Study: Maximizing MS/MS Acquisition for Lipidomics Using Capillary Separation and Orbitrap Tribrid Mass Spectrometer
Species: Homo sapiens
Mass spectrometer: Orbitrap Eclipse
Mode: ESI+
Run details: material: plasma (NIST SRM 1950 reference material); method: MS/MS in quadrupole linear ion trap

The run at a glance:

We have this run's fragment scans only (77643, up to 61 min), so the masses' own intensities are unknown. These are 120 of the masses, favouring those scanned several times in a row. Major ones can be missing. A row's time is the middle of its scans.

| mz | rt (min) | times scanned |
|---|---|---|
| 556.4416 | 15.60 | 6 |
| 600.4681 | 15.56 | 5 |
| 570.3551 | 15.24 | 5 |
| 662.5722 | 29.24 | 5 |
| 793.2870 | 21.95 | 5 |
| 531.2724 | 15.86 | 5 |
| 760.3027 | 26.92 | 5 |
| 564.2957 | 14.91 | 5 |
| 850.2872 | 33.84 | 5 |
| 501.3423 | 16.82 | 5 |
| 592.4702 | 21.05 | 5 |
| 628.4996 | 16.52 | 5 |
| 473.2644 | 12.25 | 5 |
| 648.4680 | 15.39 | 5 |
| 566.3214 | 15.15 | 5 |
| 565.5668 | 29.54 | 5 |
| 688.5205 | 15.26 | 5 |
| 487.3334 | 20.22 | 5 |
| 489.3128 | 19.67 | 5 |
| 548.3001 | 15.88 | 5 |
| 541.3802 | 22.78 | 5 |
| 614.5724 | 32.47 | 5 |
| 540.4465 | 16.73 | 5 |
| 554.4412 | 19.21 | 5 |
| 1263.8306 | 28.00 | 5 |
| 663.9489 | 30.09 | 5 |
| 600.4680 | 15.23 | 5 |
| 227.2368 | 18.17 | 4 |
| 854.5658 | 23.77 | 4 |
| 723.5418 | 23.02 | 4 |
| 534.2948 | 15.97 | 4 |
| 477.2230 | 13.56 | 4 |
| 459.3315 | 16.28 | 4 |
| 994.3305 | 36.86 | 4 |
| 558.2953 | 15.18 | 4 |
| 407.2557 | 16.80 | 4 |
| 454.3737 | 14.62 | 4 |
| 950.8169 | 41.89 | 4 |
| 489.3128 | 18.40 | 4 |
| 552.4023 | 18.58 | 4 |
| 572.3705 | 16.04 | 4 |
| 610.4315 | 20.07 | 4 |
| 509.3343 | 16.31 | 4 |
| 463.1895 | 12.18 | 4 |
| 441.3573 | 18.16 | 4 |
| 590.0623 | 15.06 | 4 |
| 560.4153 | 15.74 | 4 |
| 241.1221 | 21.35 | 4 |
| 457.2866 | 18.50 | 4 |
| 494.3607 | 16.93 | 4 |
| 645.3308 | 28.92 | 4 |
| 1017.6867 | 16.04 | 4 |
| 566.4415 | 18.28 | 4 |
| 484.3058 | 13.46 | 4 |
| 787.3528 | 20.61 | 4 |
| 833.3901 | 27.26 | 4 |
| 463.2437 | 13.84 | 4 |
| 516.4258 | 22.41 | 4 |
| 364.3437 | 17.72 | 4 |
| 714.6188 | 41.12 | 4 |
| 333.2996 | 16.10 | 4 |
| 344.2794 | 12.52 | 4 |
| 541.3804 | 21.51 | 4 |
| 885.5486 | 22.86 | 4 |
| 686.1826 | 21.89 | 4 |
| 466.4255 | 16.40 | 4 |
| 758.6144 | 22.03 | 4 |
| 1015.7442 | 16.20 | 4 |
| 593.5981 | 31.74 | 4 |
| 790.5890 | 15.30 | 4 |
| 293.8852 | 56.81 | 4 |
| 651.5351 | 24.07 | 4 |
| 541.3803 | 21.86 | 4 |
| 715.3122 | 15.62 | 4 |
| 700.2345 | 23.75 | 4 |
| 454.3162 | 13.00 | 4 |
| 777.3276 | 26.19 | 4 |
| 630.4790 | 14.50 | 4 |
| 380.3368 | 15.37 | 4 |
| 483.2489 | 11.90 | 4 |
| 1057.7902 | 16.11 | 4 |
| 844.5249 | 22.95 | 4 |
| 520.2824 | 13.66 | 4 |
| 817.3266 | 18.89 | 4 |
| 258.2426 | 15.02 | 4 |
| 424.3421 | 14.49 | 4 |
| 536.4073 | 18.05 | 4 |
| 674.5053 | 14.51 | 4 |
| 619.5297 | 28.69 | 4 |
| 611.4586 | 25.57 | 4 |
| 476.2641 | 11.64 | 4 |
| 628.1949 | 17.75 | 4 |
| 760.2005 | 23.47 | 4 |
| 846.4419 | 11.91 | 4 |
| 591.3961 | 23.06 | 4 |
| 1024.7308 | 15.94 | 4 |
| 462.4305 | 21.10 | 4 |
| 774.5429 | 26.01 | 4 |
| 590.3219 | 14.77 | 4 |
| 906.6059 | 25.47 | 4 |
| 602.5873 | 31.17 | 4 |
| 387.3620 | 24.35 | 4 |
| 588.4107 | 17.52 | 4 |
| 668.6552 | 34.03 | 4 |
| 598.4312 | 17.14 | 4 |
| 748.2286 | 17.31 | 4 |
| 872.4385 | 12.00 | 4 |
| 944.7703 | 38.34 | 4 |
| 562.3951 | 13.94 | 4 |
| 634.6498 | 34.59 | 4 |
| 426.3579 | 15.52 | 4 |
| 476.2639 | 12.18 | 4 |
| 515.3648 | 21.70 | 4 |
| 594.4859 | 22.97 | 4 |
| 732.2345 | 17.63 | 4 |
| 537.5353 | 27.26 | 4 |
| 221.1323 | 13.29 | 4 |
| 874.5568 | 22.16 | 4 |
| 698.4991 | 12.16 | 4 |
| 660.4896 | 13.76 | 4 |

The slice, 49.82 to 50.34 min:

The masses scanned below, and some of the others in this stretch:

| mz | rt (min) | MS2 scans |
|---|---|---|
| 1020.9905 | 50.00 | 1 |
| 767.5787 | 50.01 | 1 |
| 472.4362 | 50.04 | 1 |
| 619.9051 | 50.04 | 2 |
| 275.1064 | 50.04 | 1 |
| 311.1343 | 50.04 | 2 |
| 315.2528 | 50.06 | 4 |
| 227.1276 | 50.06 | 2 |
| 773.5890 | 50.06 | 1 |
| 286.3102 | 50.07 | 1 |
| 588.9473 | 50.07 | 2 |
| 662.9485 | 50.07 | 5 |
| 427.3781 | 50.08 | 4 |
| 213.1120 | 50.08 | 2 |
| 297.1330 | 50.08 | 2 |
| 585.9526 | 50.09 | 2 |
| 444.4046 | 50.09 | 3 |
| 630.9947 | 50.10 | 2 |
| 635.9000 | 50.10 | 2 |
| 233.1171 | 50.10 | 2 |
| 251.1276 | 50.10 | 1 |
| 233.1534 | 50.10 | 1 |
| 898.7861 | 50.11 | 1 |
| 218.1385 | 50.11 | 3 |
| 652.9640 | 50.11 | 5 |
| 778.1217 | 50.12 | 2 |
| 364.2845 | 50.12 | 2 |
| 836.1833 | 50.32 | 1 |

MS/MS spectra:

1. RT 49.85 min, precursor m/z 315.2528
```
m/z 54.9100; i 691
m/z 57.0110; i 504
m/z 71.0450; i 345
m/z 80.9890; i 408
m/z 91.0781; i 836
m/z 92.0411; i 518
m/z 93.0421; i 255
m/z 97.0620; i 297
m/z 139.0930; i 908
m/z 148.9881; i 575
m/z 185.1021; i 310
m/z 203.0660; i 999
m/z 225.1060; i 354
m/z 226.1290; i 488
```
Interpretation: No annotation.

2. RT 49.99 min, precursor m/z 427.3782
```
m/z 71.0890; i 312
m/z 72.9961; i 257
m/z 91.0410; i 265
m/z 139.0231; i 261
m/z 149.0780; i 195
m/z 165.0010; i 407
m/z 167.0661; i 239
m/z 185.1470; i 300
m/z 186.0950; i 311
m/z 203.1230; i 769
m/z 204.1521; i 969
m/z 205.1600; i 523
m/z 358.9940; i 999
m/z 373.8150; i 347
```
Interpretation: Ion formula C26H51O4+; adduct and structure open. This scan alone may not settle the call. Some main peaks are unassigned, so the spectrum may be mixed.

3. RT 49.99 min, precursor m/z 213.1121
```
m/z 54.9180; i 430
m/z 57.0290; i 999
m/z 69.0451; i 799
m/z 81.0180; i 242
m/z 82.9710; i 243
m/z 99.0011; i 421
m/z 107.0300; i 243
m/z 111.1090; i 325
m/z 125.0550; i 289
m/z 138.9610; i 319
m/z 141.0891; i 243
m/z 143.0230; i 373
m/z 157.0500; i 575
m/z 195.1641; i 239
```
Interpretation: Precursor loses C4H8 to 157.0500. Tentative composition C11H17O4+. This scan alone may not settle the call. Some main peaks are unassigned, so the spectrum may be mixed.

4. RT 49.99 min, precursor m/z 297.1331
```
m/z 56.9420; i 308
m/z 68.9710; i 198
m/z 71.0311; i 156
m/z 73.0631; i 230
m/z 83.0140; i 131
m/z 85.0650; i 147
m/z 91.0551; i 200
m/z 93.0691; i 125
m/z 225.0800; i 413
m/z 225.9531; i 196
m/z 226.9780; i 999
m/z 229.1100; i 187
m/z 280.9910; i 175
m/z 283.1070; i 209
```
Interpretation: Unknown.

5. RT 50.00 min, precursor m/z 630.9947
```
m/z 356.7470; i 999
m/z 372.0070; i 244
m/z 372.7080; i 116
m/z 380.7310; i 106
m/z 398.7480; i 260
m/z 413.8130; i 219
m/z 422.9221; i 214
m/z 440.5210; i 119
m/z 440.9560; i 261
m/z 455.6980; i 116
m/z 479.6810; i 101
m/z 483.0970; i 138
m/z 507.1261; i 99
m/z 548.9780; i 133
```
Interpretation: Reads as inorganic or metal-containing ion. (p = 0.65)

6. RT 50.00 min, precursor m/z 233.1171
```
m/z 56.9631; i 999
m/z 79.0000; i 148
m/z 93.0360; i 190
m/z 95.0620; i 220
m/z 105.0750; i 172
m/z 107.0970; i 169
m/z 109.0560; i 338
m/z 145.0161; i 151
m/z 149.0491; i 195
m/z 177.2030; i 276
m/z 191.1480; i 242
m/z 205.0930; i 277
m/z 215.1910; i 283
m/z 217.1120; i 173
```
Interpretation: No annotation.

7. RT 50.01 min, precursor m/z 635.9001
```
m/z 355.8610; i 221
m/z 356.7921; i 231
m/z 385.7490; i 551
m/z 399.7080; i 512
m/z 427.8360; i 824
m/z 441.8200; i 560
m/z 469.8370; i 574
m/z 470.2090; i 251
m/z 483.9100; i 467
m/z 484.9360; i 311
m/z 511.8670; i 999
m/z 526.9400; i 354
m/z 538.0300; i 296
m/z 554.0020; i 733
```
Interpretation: Reads as inorganic or metal-containing ion. (p = 0.65)

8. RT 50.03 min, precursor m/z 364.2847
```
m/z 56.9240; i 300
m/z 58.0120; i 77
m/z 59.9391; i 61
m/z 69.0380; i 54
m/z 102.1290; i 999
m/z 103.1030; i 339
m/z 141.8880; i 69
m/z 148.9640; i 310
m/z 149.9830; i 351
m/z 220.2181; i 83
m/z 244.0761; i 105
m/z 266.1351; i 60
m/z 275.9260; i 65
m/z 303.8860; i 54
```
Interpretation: Tentative composition C22H38NO3+. Some main peaks are unassigned, so the spectrum may be mixed.

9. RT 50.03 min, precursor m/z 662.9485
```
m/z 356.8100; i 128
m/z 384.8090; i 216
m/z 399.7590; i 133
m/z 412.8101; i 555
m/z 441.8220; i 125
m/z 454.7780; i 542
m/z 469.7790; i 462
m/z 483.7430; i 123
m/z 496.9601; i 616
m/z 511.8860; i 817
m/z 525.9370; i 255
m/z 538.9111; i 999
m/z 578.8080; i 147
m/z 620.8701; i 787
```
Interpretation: Reads as inorganic or metal-containing ion. (p = 0.65)

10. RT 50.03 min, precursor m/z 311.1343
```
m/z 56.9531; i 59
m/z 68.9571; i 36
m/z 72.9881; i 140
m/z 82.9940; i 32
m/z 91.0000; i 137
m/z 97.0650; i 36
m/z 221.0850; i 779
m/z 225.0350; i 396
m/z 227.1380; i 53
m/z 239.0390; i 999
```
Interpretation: Reads as siloxane background ion. This scan alone may not settle the call. (p = 0.93)

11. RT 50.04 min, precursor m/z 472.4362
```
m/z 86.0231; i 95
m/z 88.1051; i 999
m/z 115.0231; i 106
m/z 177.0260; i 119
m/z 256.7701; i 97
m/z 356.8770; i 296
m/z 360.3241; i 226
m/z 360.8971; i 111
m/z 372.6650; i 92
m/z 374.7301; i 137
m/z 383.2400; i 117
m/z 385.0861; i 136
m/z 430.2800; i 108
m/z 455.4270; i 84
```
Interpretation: Tentative composition C28H58NO4+. Some main peaks are unassigned, so the spectrum may be mixed.

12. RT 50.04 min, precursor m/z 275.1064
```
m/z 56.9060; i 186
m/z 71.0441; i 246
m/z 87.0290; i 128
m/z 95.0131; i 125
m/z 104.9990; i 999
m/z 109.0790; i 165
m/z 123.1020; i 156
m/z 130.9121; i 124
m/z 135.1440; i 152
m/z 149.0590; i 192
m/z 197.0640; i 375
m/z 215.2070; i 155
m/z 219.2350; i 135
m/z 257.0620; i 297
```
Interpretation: Unassigned.

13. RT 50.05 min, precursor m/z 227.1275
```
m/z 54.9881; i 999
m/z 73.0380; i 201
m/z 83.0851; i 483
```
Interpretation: Ion formula C12H19O4+; adduct and structure open. This scan alone may not settle the call. Some main peaks are unassigned, so the spectrum may be mixed.

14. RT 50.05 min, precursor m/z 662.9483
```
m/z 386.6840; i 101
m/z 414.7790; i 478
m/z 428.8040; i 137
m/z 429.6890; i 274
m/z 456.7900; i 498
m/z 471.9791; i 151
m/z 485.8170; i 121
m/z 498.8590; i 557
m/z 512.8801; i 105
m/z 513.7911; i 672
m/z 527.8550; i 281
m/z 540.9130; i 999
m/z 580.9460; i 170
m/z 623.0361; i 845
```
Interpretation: Reads as inorganic or metal-containing ion. (p = 0.65)

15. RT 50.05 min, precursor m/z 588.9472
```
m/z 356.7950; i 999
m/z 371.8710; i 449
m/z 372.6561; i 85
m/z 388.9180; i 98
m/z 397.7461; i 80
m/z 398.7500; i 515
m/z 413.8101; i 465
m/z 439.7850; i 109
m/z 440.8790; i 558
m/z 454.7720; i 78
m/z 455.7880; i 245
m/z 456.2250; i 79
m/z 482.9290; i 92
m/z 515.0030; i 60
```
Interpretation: Reads as inorganic or metal-containing ion. (p = 0.65)

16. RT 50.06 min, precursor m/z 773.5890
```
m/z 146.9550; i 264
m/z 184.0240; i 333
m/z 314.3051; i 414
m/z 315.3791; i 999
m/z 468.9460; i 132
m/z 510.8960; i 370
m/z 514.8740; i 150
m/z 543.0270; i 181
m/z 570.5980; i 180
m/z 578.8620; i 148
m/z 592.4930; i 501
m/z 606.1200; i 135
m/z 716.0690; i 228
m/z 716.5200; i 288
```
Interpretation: Tentative composition C43H83NO8P+. The selected precursor is its M+1 isotope peak.

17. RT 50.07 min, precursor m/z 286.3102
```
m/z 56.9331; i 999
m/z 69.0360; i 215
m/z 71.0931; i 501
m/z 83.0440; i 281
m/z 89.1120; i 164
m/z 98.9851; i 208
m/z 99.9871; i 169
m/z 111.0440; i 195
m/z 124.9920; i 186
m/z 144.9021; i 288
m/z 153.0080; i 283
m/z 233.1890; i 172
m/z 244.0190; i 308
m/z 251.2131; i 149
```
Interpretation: Not annotated.

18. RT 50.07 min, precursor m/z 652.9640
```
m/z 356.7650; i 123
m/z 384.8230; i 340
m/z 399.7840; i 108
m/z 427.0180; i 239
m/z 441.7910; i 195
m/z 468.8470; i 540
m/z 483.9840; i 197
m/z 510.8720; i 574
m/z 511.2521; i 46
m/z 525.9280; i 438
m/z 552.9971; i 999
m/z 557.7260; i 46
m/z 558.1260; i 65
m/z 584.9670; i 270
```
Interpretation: Reads as inorganic or metal-containing ion. (p = 0.65)

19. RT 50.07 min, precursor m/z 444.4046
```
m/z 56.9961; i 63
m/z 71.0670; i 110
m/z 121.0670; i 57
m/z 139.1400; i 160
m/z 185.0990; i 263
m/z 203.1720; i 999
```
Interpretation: Tentative composition C26H54NO4+. Some main peaks are unassigned, so the spectrum may be mixed.

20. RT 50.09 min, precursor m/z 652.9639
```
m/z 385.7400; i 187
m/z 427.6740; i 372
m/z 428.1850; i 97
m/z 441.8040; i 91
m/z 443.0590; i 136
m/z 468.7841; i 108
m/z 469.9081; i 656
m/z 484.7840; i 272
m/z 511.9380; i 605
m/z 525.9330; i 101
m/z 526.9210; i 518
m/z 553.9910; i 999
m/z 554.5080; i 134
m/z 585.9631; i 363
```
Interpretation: Reads as inorganic or metal-containing ion. (p = 0.65)

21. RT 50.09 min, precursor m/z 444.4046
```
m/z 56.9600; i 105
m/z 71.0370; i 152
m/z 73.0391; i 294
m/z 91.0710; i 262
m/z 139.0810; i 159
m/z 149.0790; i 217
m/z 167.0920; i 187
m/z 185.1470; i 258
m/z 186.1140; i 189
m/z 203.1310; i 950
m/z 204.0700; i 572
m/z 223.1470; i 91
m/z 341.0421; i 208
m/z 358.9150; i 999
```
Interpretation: Tentative composition C26H54NO4+. Some main peaks are unassigned, so the spectrum may be mixed.

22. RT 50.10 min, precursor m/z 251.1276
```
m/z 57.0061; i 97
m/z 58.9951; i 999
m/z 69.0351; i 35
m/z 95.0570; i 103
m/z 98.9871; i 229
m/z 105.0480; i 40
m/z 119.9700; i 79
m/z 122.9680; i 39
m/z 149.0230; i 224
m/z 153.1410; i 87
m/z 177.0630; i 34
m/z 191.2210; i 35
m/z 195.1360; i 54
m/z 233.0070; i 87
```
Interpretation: Tentative composition C14H19O4+. This spectrum alone may not be enough to confirm it. Some main peaks are unassigned, so the spectrum may be mixed.

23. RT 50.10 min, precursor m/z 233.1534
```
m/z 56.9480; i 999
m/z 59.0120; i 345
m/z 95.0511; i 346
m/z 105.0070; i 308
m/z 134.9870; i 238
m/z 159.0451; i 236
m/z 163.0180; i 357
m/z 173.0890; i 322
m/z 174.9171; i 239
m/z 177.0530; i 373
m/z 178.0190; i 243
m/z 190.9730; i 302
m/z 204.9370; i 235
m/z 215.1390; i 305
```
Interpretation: Tentative composition C15H21O2+. Some main peaks are unassigned, so the spectrum may be mixed.

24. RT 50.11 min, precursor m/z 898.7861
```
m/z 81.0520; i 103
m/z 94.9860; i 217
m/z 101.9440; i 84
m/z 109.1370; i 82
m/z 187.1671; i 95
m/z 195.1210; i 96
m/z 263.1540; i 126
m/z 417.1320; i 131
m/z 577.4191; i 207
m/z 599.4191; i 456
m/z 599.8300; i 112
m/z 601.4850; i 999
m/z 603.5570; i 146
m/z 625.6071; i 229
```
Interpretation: Tentative composition C57H104NO6+.

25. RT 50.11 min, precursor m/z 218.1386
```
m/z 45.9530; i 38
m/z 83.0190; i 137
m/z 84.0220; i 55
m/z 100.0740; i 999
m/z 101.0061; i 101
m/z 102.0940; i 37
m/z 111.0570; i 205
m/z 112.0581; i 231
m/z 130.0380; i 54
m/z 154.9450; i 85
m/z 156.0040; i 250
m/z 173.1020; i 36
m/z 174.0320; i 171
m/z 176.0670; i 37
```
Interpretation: Tentative composition C10H20NO4+.

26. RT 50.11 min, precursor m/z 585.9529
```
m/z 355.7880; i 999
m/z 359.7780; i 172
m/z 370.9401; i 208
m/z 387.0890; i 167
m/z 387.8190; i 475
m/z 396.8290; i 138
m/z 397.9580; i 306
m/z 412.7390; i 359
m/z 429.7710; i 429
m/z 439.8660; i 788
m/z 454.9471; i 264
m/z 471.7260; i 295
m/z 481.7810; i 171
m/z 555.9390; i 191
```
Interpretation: Reads as inorganic or metal-containing ion. (p = 0.65)

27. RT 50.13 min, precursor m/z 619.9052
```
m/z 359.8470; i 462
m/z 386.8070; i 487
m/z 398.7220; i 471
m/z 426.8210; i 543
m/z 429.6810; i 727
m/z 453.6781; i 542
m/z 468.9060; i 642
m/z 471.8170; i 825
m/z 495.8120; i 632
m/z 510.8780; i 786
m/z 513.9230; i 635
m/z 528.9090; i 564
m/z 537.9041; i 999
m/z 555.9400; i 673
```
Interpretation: Reads as inorganic or metal-containing ion. (p = 0.65)

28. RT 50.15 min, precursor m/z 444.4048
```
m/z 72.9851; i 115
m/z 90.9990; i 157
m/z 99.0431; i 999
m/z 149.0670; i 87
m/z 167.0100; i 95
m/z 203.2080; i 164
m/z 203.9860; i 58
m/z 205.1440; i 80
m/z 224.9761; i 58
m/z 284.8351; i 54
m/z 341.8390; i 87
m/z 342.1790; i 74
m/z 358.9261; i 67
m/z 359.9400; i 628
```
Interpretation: Tentative composition C26H54NO4+. Some main peaks are unassigned, so the spectrum may be mixed.

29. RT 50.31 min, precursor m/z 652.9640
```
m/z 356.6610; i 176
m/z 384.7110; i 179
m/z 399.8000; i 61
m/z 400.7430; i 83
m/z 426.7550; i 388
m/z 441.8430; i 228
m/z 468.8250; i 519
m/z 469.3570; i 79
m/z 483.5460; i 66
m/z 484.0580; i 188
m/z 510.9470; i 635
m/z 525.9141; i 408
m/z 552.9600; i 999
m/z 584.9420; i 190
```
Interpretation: Reads as inorganic or metal-containing ion. (p = 0.65)

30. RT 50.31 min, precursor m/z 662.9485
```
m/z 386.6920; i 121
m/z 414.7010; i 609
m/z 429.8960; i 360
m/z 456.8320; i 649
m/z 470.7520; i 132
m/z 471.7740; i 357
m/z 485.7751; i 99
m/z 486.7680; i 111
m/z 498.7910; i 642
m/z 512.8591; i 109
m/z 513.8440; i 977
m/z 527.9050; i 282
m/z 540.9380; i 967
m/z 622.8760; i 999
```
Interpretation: Reads as inorganic or metal-containing ion. (p = 0.65)

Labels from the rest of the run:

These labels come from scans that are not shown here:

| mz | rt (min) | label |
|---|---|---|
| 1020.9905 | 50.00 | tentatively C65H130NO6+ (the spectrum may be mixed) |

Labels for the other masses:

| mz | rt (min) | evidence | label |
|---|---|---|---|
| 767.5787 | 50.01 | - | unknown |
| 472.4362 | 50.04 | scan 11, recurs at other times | tentatively C28H58NO4+ (the spectrum may be mixed) (perhaps background, or a peak's tail) |
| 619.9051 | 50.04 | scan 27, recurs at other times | probably an inorganic or metal-containing ion (perhaps background, or a peak's tail) |
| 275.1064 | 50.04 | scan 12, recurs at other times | unknown (perhaps background, or a peak's tail) |
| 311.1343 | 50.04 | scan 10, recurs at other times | probably a siloxane background ion (perhaps background, or a peak's tail) |
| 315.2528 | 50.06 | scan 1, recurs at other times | unknown (perhaps background, or a peak's tail) |
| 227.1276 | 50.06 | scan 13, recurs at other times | probably C12H19O4+ (the spectrum may be mixed) (perhaps background, or a peak's tail) |
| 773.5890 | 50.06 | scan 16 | perhaps an isotope peak of C43H83NO8P+ |
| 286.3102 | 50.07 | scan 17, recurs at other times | unknown (perhaps background, or a peak's tail) |
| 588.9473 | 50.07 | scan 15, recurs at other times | probably an inorganic or metal-containing ion (perhaps background, or a peak's tail) |
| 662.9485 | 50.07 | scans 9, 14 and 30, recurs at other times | probably an inorganic or metal-containing ion (perhaps background, or a peak's tail) |
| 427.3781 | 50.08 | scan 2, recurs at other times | probably C26H51O4+ (the spectrum may be mixed) (perhaps background, or a peak's tail) |
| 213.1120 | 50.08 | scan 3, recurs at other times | tentatively C11H17O4+ (the spectrum may be mixed) (perhaps background, or a peak's tail) |
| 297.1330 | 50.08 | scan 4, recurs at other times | unknown (perhaps background, or a peak's tail) |
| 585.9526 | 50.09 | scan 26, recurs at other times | probably an inorganic or metal-containing ion (perhaps background, or a peak's tail) |
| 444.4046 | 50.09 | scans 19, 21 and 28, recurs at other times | tentatively C26H54NO4+ (the spectrum may be mixed) (perhaps background, or a peak's tail) |
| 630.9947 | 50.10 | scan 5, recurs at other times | probably an inorganic or metal-containing ion (perhaps background, or a peak's tail) |
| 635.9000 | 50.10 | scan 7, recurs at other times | probably an inorganic or metal-containing ion (perhaps background, or a peak's tail) |
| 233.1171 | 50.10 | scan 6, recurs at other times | unknown (perhaps background, or a peak's tail) |
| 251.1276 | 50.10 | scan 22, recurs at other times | tentatively C14H19O4+ (the spectrum may be mixed) (perhaps background, or a peak's tail) |
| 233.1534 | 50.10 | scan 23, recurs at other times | tentatively C15H21O2+ (the spectrum may be mixed) (perhaps background, or a peak's tail) |
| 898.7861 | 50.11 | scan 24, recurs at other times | tentatively C57H104NO6+ (perhaps background, or a peak's tail) |
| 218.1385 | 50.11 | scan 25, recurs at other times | tentatively C10H20NO4+ (perhaps background, or a peak's tail) |
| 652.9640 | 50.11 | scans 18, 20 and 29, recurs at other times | probably an inorganic or metal-containing ion (perhaps background, or a peak's tail) |
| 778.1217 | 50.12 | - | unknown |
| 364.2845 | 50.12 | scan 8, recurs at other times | tentatively C22H38NO3+ (the spectrum may be mixed) (perhaps background, or a peak's tail) |
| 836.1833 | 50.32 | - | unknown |